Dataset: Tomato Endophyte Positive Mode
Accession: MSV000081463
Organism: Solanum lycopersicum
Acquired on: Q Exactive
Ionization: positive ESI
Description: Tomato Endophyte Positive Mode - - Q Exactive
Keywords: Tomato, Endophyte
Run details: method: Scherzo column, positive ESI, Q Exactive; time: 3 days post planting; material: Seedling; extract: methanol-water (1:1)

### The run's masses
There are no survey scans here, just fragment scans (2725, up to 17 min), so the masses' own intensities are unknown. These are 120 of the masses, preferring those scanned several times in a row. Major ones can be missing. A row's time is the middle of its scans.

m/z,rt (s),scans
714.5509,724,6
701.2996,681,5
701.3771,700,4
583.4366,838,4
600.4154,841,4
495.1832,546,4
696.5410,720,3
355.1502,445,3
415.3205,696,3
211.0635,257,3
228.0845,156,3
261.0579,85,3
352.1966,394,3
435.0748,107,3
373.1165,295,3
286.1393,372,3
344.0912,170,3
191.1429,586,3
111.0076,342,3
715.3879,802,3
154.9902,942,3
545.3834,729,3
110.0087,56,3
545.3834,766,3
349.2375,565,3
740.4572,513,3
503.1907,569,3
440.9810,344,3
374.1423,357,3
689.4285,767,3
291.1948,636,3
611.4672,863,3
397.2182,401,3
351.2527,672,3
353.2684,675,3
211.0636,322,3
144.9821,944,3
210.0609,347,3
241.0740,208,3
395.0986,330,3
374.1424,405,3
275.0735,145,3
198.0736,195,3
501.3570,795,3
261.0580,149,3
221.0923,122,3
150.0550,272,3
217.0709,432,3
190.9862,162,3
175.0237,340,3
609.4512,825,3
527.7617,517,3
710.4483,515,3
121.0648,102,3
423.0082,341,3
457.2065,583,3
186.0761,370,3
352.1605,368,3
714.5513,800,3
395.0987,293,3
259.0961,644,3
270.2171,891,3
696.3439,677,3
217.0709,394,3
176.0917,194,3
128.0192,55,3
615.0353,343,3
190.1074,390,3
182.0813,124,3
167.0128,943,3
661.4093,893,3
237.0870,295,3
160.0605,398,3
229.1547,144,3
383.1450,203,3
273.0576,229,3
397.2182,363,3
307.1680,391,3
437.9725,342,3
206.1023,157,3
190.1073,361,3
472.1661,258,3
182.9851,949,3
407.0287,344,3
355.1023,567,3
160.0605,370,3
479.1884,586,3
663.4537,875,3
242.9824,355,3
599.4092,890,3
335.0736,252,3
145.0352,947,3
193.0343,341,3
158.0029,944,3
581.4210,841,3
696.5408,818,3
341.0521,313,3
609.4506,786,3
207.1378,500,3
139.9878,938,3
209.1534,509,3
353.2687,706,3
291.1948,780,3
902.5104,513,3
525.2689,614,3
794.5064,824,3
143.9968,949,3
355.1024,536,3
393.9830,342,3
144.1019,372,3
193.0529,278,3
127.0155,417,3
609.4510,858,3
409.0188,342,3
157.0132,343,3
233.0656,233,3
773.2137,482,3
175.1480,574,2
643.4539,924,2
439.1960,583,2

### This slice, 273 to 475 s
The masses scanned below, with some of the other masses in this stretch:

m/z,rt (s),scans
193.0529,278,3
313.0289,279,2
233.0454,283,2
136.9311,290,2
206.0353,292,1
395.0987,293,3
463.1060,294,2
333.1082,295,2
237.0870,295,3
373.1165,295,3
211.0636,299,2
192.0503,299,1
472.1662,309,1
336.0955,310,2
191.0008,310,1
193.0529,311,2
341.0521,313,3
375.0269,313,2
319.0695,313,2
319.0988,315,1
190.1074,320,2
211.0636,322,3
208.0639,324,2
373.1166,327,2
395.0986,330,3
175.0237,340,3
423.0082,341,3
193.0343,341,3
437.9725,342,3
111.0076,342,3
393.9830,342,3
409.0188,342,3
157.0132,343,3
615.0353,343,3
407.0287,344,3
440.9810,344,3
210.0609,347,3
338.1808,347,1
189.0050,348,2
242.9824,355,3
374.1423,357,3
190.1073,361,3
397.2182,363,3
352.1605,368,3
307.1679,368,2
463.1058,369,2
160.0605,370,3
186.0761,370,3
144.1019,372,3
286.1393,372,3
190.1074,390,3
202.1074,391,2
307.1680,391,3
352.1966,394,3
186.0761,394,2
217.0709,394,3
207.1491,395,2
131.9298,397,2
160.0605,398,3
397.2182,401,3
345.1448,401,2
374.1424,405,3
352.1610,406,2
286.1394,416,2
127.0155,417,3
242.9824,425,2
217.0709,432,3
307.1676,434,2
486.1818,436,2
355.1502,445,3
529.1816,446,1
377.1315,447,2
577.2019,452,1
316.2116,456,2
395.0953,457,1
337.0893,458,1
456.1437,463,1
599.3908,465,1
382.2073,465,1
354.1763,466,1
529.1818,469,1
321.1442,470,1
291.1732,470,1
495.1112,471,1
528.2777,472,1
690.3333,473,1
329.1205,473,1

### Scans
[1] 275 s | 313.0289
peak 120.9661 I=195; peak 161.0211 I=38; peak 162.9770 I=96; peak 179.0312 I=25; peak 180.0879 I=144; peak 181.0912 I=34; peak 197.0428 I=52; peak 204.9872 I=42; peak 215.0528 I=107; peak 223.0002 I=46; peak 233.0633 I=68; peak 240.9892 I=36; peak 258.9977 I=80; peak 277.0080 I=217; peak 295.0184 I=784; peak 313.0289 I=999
Peaks explained: 295.0184 C7H13NaO9P+, 233.0633 C7H14NaO7+, 223.0002 C6H8O7P+, 215.0528 C7H12NaO6+, 162.9770 C2H5NaO5P+. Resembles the [M+Na]+ spectrum of Glucose 6-phosphate (O=P(O)(O)OCC1OC(O)C(O)C(O)C1O, m/z 283.0189); the precursor differs by +CH2O. 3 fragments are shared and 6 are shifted. Formula C7H15O10P, [M+Na]+. Treat the relationship as a lead only.

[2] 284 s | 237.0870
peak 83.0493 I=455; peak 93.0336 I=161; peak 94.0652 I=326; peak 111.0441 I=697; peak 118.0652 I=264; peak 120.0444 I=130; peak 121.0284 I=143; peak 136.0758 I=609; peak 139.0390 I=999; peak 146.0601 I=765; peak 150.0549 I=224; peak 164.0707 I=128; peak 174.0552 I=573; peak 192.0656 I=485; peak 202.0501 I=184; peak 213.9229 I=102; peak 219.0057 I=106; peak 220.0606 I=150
Mass differences fit NH3 to 220.0606, H2O + NH3 to 202.0501, CH3NO to 192.0656. Likely Formylkynurenine, NC(CC(=O)c1ccccc1NC=O)C(=O)O (C11H12N2O4, [M+H]+). Likely class: Organooxygen compounds.
Structure candidates for C11H12N2O4 [M+H]+, most likely first:
- Formylkynurenine, NC(CC(=O)c1ccccc1NC=O)C(=O)O: 87%
- other: 13%

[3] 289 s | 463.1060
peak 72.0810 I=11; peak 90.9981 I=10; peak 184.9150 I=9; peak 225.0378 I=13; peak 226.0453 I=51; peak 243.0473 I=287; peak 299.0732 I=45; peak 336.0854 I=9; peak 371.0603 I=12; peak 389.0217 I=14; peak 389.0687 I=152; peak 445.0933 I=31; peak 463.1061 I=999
Fragments: 445.0933 C16H22NaO13+, 389.0687 C13H18NaO12+, 299.0732 C11H16NaO8+, 243.0473 C8H12NaO7+, 225.0378 C8H10NaO6+. Tentative composition C16H24NaO14+.

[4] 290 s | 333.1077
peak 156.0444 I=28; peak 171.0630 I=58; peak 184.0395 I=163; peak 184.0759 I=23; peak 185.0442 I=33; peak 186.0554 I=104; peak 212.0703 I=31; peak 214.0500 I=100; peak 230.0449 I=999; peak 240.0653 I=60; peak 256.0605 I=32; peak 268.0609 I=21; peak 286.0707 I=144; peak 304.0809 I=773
Fragment formulas: 304.0809 C15H14NO6+, 230.0449 C12H8NO4+. Ion C16H17N2O6+, likely [M+H]+ of C16H16N2O6; structure open.
Structure candidates for C16H16N2O6 [M+H]+, most likely first:
- Desidustat, O=C(O)CNC(=O)c1c(O)c2ccccc2n(OCC2CC2)c1=O: 13%
- O=C(O)CCC1(C(=O)O)NC(C(=O)O)Cc2c1[nH]c1ccccc21: 4%
- other: 83%

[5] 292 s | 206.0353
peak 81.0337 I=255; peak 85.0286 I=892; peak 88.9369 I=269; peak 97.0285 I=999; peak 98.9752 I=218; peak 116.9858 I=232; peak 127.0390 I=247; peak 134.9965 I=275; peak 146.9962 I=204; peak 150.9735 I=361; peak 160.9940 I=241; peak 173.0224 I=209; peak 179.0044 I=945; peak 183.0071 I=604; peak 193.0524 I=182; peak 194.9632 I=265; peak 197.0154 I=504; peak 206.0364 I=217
Small ions: 127.0390 C6H7O3+.

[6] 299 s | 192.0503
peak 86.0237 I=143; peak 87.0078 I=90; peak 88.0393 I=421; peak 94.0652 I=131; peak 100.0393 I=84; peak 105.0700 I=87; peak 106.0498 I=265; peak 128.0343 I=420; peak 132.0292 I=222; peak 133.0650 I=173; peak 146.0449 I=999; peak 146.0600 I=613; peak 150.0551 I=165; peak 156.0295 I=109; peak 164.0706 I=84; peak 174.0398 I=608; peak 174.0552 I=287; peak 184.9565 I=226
Fragment formulas: 174.0398 C6H8NO5+, 146.0449 C5H8NO4+, 132.0292 C4H6NO4+, 128.0343 C5H6NO3+, 106.0498 C3H8NO3+, 88.0393 C3H6NO2+. Ion C6H10NO6+, likely [M+H]+ of C6H9NO6; structure open. Likely class: Carboxylic acids and derivatives.
Structure candidates for C6H9NO6 [M+H]+, most likely first:
- 2-amino-3-(2-carboxyacetyl)oxypropanoic acid, NC(COC(=O)CC(=O)O)C(=O)O: 14%
- O=C(O)CC(=O)NC(CO)C(=O)O (in silico): 7%
- other: 79%

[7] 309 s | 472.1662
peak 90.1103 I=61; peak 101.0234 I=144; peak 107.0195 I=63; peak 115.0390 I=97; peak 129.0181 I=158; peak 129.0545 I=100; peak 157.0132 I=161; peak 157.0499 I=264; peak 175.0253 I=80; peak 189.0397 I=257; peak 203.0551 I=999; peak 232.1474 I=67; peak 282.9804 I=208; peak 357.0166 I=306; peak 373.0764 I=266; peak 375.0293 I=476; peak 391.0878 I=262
Small ions: 129.0545 C6H9O3+, 115.0390 C5H7O3+, 101.0234 C4H5O3+.

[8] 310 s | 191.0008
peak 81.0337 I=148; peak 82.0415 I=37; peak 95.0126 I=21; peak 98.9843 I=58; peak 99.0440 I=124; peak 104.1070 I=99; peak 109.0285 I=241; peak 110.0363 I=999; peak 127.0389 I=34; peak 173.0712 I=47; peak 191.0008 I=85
Peaks explained: 109.0285 C6H5O2+, 81.0337 C5H5O+. Ion formula C6H7O5S+; adduct and structure open. May be an in-source fragment.

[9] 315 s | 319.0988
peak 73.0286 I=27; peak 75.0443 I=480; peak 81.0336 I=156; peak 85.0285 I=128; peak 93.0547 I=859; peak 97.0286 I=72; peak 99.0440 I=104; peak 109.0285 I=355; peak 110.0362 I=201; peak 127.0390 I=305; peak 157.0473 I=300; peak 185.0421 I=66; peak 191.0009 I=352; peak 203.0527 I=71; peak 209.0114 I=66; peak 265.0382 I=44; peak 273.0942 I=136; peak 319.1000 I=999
Peaks explained: 157.0473 C5H10NaO4+, 127.0390 C6H7O3+, 109.0285 C6H5O2+, 93.0547 C3H9O3+, 81.0336 C5H5O+, 75.0443 C3H7O2+. Ion C11H20NaO9+, likely [M+Na]+ of C11H20O9; structure open.

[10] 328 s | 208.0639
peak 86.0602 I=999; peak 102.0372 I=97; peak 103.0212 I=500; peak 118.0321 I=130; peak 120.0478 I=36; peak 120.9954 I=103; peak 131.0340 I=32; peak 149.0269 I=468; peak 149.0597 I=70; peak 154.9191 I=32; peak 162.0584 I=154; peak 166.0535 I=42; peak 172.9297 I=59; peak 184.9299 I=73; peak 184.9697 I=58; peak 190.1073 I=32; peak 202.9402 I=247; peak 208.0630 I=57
Peaks explained: 149.0269 C5H9O3S+, 103.0212 C4H7OS+, 86.0602 C4H8NO+. Ion C7H14NO4S+, likely [M+H]+ of C7H13NO4S; structure open. Likely class: Carboxylic acids and derivatives.
Structure candidates for C7H13NO4S [M+H]+, most likely first:
- CC(=O)NCCSCC(O)C(=O)O (in silico): 17%
- S-(2-Hydroxyethyl)-N-acetyl-cysteine, CC(=O)NC(CSCCO)C(=O)O: 4%
- other: 79%

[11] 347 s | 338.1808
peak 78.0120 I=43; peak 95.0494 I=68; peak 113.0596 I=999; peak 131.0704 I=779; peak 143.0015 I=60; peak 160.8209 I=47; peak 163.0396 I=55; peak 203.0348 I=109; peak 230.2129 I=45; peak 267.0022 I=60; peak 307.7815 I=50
Ion formula C14H28NO8+; adduct and structure open.
Structure candidates, most likely first:
- CC(=O)OC1CC(O)OC(C)C1OC1CC(O)C(O)C(C)O1 as [M+NH4]+: 7%
- beta-Tyvp-(1->3)-GalpN6,OMe2, COCC1OC(OC)C(N)C(OC2OC(C)C(O)CC2O)C1O as [M+H]+: 4%
- other: 89%

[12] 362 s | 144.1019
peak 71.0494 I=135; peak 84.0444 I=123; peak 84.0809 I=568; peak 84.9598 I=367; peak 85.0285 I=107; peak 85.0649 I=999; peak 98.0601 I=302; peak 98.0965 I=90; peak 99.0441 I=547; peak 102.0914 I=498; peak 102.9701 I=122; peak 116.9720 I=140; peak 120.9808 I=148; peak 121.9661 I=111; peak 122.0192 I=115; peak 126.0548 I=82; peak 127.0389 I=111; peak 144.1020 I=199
Assigned ions: 85.0649 C5H9O+, 84.0809 C5H10N+. Ion formula C7H14NO2+; adduct and structure open.

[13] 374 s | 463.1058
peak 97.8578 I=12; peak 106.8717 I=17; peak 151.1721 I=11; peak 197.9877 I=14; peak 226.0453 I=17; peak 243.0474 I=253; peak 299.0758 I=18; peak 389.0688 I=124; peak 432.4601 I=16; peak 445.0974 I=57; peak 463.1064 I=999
Fragments: 445.0974 C16H22NaO13+, 389.0688 C13H18NaO12+, 243.0474 C8H12NaO7+. Tentative composition C16H24NaO14+.

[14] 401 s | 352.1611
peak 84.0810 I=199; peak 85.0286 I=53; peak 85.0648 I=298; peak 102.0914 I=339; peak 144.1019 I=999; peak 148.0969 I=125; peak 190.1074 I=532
Mass differences fit C6H10O5 to 190.1074. Tentative composition C14H26NO9+. Another ion of the same compound would help confirm this.

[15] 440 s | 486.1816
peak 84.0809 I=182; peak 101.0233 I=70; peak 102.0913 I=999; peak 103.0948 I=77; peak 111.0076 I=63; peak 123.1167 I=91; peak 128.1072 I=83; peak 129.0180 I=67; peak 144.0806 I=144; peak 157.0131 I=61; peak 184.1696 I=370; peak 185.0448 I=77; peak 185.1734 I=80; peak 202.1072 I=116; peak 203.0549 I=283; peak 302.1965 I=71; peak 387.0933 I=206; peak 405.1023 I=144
Fragment formulas: 184.1696 C11H22NO+, 102.0913 C5H12NO+. Tentative composition C18H32NO14+.

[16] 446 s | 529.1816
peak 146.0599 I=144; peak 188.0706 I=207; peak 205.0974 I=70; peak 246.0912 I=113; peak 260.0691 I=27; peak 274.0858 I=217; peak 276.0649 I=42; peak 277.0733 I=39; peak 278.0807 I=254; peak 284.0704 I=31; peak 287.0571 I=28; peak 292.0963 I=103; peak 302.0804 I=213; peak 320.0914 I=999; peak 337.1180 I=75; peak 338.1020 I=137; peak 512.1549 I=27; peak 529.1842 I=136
Candidate ion formulas, none certain: C26H29N2O10+, score 0.74. Top candidate: [M+H]+ of C26H28N2O10. Under C26H29N2O10+: fragments: 320.0914 C19H14NO4+, 302.0804 C19H12NO3+, 278.0807 C17H12NO3+, 274.0858 C18H12NO2+.

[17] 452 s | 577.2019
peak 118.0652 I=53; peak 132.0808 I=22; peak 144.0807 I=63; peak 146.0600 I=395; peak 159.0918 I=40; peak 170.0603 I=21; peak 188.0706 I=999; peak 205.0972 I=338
Small ions: 144.0807 C10H10N+, 118.0652 C8H8N+. Candidate ion formulas, none certain: C27H33N2O12+, score 0.56.

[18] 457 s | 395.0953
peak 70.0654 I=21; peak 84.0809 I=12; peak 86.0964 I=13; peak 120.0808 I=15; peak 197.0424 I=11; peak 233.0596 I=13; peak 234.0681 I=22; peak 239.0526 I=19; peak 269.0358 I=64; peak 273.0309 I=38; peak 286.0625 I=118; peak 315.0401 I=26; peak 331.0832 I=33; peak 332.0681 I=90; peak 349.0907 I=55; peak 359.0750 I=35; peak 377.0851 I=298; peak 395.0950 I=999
Mass differences fit H2O to 377.0851, 2 H2O to 359.0750, CH2O2 to 349.0907. Small ions: 120.0808 C8H10N+, 70.0654 C4H8N+.

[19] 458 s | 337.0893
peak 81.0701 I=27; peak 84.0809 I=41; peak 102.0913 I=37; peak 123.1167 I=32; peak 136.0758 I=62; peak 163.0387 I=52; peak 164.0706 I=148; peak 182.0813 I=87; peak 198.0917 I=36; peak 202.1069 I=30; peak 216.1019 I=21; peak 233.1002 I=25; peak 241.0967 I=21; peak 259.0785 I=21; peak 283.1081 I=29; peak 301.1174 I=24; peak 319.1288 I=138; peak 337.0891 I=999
Reads as calcium adduct ion (CaC14H21N2O3S+).

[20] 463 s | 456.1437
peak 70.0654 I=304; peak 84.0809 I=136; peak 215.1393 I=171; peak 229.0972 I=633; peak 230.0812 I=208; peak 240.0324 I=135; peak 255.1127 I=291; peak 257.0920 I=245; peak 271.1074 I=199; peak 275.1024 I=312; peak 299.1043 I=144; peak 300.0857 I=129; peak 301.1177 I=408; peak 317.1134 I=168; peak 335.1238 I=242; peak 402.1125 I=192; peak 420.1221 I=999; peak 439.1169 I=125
Mass differences fit NH3 to 439.1169, 2 H2O to 420.1221, 3 H2O to 402.1125. Candidate ion formulas, none certain: C19H26N3O8S+, score 0.83. Top candidate: [M+H]+ of C19H25N3O8S. Under C19H26N3O8S+: peaks explained: 420.1221 C19H22N3O6S+, 301.1177 C16H17N2O4+, 229.0972 C13H13N2O2+.

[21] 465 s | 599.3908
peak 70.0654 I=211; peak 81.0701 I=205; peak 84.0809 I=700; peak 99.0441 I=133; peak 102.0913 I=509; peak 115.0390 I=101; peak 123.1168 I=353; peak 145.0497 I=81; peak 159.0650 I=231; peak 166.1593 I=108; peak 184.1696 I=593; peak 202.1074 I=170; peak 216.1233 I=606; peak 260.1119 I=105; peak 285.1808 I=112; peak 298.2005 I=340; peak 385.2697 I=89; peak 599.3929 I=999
Fragments: 298.2005 C16H28NO4+, 216.1233 C10H18NO4+, 184.1696 C11H22NO+, 123.1168 C9H15+, 102.0913 C5H12NO+, 84.0809 C5H10N+. Tentative composition C31H55N2O9+.

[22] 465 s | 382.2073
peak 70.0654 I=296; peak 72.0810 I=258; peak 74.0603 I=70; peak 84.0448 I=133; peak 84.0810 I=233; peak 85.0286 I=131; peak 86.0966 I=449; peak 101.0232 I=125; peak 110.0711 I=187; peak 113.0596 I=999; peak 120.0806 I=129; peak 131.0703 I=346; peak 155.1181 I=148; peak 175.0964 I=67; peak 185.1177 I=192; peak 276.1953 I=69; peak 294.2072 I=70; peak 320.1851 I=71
Small ions: 131.0703 C6H11O3+, 113.0596 C6H9O2+, 86.0966 C5H12N+, 72.0810 C4H10N+, 70.0654 C4H8N+. Possible markers: 86.0966 (leucine or isoleucine immonium), 70.0654 (proline immonium).

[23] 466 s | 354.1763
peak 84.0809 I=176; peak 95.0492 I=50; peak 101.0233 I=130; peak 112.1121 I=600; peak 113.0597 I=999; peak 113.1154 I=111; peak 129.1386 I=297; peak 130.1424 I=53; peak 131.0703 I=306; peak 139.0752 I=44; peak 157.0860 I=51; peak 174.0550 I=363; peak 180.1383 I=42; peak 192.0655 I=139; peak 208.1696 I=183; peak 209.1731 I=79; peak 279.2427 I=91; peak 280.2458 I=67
Small ions: 131.0703 C6H11O3+, 129.1386 C7H17N2+, 113.0597 C6H9O2+, 112.1121 C7H14N+, 84.0809 C5H10N+. Possible markers: 84.0809 (lysine or pipecolate immonium).

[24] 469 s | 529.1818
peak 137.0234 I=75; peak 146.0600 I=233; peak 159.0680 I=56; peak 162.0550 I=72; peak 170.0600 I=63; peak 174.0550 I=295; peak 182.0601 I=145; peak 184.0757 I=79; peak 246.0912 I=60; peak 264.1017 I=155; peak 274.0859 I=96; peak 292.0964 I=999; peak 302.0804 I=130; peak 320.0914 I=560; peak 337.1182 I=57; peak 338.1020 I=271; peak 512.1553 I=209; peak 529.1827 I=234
Mass differences fit NH3 to 512.1553. Candidate ion formulas, none certain: C26H29N2O10+, score 0.72; C18H33N4O12S+, score 0.14. Top candidate: [M+NH4]+ of C26H25NO10. Under C26H29N2O10+: fragments: 320.0914 C19H14NO4+, 292.0964 C18H14NO3+.

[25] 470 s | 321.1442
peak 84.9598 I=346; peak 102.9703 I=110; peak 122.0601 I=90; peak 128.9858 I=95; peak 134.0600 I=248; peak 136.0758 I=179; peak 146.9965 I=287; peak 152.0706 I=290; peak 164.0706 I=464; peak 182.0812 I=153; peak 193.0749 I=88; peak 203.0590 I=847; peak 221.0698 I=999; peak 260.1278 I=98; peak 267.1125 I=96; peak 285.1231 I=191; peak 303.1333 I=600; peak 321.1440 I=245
Mass differences fit H2O to 303.1333, 2 H2O to 285.1231. Fragments: 303.1333 C16H19N2O4+, 285.1231 C16H17N2O3+, 164.0706 C9H10NO2+, 152.0706 C8H10NO2+, 136.0758 C8H10NO+, 134.0600 C8H8NO+. Tentative composition C16H21N2O5+.

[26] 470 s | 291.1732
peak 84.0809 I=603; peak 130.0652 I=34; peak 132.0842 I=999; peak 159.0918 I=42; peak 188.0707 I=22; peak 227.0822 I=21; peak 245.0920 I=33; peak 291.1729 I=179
Ion C13H27N2O3S+, likely [M+H]+ of C13H26N2O3S; structure open. Likely class: Carboxylic acids and derivatives. A better scan would help confirm this.

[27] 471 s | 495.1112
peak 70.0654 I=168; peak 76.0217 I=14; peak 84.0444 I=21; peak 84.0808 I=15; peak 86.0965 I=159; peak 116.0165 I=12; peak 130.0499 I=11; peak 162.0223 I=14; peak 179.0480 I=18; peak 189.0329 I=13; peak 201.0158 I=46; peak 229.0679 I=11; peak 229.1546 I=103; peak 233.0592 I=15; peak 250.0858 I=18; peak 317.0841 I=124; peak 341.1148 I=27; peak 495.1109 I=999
Small ions: 130.0499 C5H8NO3+, 86.0965 C5H12N+, 84.0808 C5H10N+, 84.0444 C4H6NO+, 70.0654 C4H8N+. Possible markers: 86.0965 (leucine or isoleucine immonium), 70.0654 (proline immonium).

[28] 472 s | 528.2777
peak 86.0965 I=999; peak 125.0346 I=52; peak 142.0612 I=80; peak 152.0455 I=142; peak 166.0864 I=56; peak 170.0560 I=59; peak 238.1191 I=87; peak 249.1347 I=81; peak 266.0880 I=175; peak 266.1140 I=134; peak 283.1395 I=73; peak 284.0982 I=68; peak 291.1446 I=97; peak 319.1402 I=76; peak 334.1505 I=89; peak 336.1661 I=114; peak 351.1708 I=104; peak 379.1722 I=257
Tentative composition C26H42NO10+. A better scan would help confirm this.

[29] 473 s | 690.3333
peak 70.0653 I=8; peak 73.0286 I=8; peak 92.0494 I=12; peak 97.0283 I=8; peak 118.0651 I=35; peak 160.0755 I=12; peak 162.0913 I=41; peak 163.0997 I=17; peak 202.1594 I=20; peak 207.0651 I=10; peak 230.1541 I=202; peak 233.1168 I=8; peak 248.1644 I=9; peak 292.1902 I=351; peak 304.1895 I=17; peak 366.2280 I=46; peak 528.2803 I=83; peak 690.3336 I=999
Mass differences fit C6H10O5 to 528.2803, C12H20O10 to 366.2280. Candidate ion formulas, none certain: C32H52NO15+, score 0.81. Under C32H52NO15+: peaks explained: 528.2803 C26H42NO10+, 366.2280 C20H32NO5+, 292.1902 C17H26NO3+, 230.1541 C15H20NO+.

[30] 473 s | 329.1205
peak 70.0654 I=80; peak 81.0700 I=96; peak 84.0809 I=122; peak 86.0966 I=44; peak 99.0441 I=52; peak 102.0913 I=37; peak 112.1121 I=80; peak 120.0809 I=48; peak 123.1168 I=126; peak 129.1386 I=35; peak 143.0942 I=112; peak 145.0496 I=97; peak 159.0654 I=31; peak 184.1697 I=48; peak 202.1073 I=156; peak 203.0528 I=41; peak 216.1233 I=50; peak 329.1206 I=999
Small ions: 123.1168 C9H15+, 112.1121 C7H14N+, 84.0809 C5H10N+, 81.0700 C6H9+, 70.0654 C4H8N+. Possible markers: 84.0809 (lysine or pipecolate immonium), 70.0654 (proline immonium).

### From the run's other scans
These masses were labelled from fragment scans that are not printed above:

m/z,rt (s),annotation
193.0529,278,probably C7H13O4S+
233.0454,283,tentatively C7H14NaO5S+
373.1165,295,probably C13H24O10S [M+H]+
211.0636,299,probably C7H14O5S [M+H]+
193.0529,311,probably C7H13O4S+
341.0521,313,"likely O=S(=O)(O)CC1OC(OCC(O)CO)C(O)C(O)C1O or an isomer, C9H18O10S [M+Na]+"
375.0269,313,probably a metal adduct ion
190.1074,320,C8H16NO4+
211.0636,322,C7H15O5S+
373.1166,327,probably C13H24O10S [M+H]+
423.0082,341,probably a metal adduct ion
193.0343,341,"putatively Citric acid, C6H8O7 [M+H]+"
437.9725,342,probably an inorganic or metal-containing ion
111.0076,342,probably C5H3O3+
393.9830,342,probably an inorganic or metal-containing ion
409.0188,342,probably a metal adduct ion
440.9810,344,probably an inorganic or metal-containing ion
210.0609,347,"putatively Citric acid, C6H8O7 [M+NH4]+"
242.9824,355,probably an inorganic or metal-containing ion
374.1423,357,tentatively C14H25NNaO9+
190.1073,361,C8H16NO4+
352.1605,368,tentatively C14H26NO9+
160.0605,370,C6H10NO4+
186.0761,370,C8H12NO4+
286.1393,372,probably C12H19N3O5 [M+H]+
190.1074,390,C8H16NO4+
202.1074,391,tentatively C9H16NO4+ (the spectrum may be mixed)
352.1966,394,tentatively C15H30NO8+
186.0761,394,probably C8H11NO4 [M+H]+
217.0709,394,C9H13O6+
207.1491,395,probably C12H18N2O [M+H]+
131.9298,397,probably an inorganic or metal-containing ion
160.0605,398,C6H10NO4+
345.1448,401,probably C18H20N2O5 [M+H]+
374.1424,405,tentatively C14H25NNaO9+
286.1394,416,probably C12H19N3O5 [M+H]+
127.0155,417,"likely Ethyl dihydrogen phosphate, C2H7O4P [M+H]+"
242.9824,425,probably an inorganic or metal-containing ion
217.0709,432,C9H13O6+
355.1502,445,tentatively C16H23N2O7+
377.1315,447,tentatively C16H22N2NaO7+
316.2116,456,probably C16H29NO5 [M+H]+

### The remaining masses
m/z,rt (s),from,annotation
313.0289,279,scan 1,probably C7H15O10P [M+Na]+
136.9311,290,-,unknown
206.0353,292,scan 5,unknown
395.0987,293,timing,probably [M+Na]+ of the molecule that gives 373.1165 (C13H24O10S)
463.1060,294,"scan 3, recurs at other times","tentatively C16H24NaO14+ (perhaps background, or a peak's tail)"
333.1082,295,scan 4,probably C16H16N2O6 [M+H]+
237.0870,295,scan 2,"likely Formylkynurenine, C11H12N2O4 [M+H]+"
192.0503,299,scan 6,probably C6H9NO6 [M+H]+
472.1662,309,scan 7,unknown
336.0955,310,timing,probably [M+NH4]+ of the molecule that gives 341.0521 (likely O=S(=O)(O)CC1OC(OCC(O)CO)C(O)C(O)C1O or an isomer)
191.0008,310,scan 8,C6H7O5S+
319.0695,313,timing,probably [M+H]+ of the molecule that gives 341.0521 (likely O=S(=O)(O)CC1OC(OCC(O)CO)C(O)C(O)C1O or an isomer)
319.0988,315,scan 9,probably C11H20O9 [M+Na]+
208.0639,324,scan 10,probably C7H13NO4S [M+H]+
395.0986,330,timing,probably [M+Na]+ of the molecule that gives 373.1166 (C13H24O10S)
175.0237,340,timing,probably [M+H-H2O]+ of the molecule that gives 193.0343 (putatively Citric acid)
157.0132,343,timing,probably [M+H-2H2O]+ of the molecule that gives 193.0343 (putatively Citric acid)
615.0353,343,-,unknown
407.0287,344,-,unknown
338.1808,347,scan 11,C14H28NO8+
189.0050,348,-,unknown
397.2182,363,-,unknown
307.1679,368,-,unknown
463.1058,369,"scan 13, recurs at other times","tentatively C16H24NaO14+ (perhaps background, or a peak's tail)"
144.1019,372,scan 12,C7H14NO2+
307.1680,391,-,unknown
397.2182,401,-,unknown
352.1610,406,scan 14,tentatively C14H26NO9+
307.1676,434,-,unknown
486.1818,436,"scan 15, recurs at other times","tentatively C18H32NO14+ (perhaps background, or a peak's tail)"
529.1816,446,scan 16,unknown
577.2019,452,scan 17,unknown
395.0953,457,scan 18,unknown
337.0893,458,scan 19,probably a calcium adduct ion
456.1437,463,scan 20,unknown
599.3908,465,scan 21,tentatively C31H55N2O9+
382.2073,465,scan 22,unknown
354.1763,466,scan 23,unknown
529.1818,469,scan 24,unknown
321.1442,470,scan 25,tentatively C16H21N2O5+
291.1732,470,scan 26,probably C13H26N2O3S [M+H]+
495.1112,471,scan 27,unknown
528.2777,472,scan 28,tentatively C26H42NO10+
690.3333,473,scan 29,unknown
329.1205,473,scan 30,unknown

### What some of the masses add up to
- At 295 s, 2 masses probably come from one molecule, C13H24O10S: 373.1165 [M+H]+ and 395.0987 [M+Na]+.
- At 313 s, 3 masses probably come from one molecule, likely O=S(=O)(O)CC1OC(OCC(O)CO)C(O)C(O)C1O or an isomer (C9H18O10S): 341.0521 [M+Na]+, 319.0695 [M+H]+ and 336.0955 [M+NH4]+.
- At 327 s, 2 masses probably come from one molecule, C13H24O10S: 373.1166 [M+H]+ and 395.0986 [M+Na]+.
- At 341 s, 3 masses probably come from one molecule, putatively Citric acid (C6H8O7): 193.0343 [M+H]+, 175.0237 [M+H-H2O]+ and 157.0132 [M+H-2H2O]+.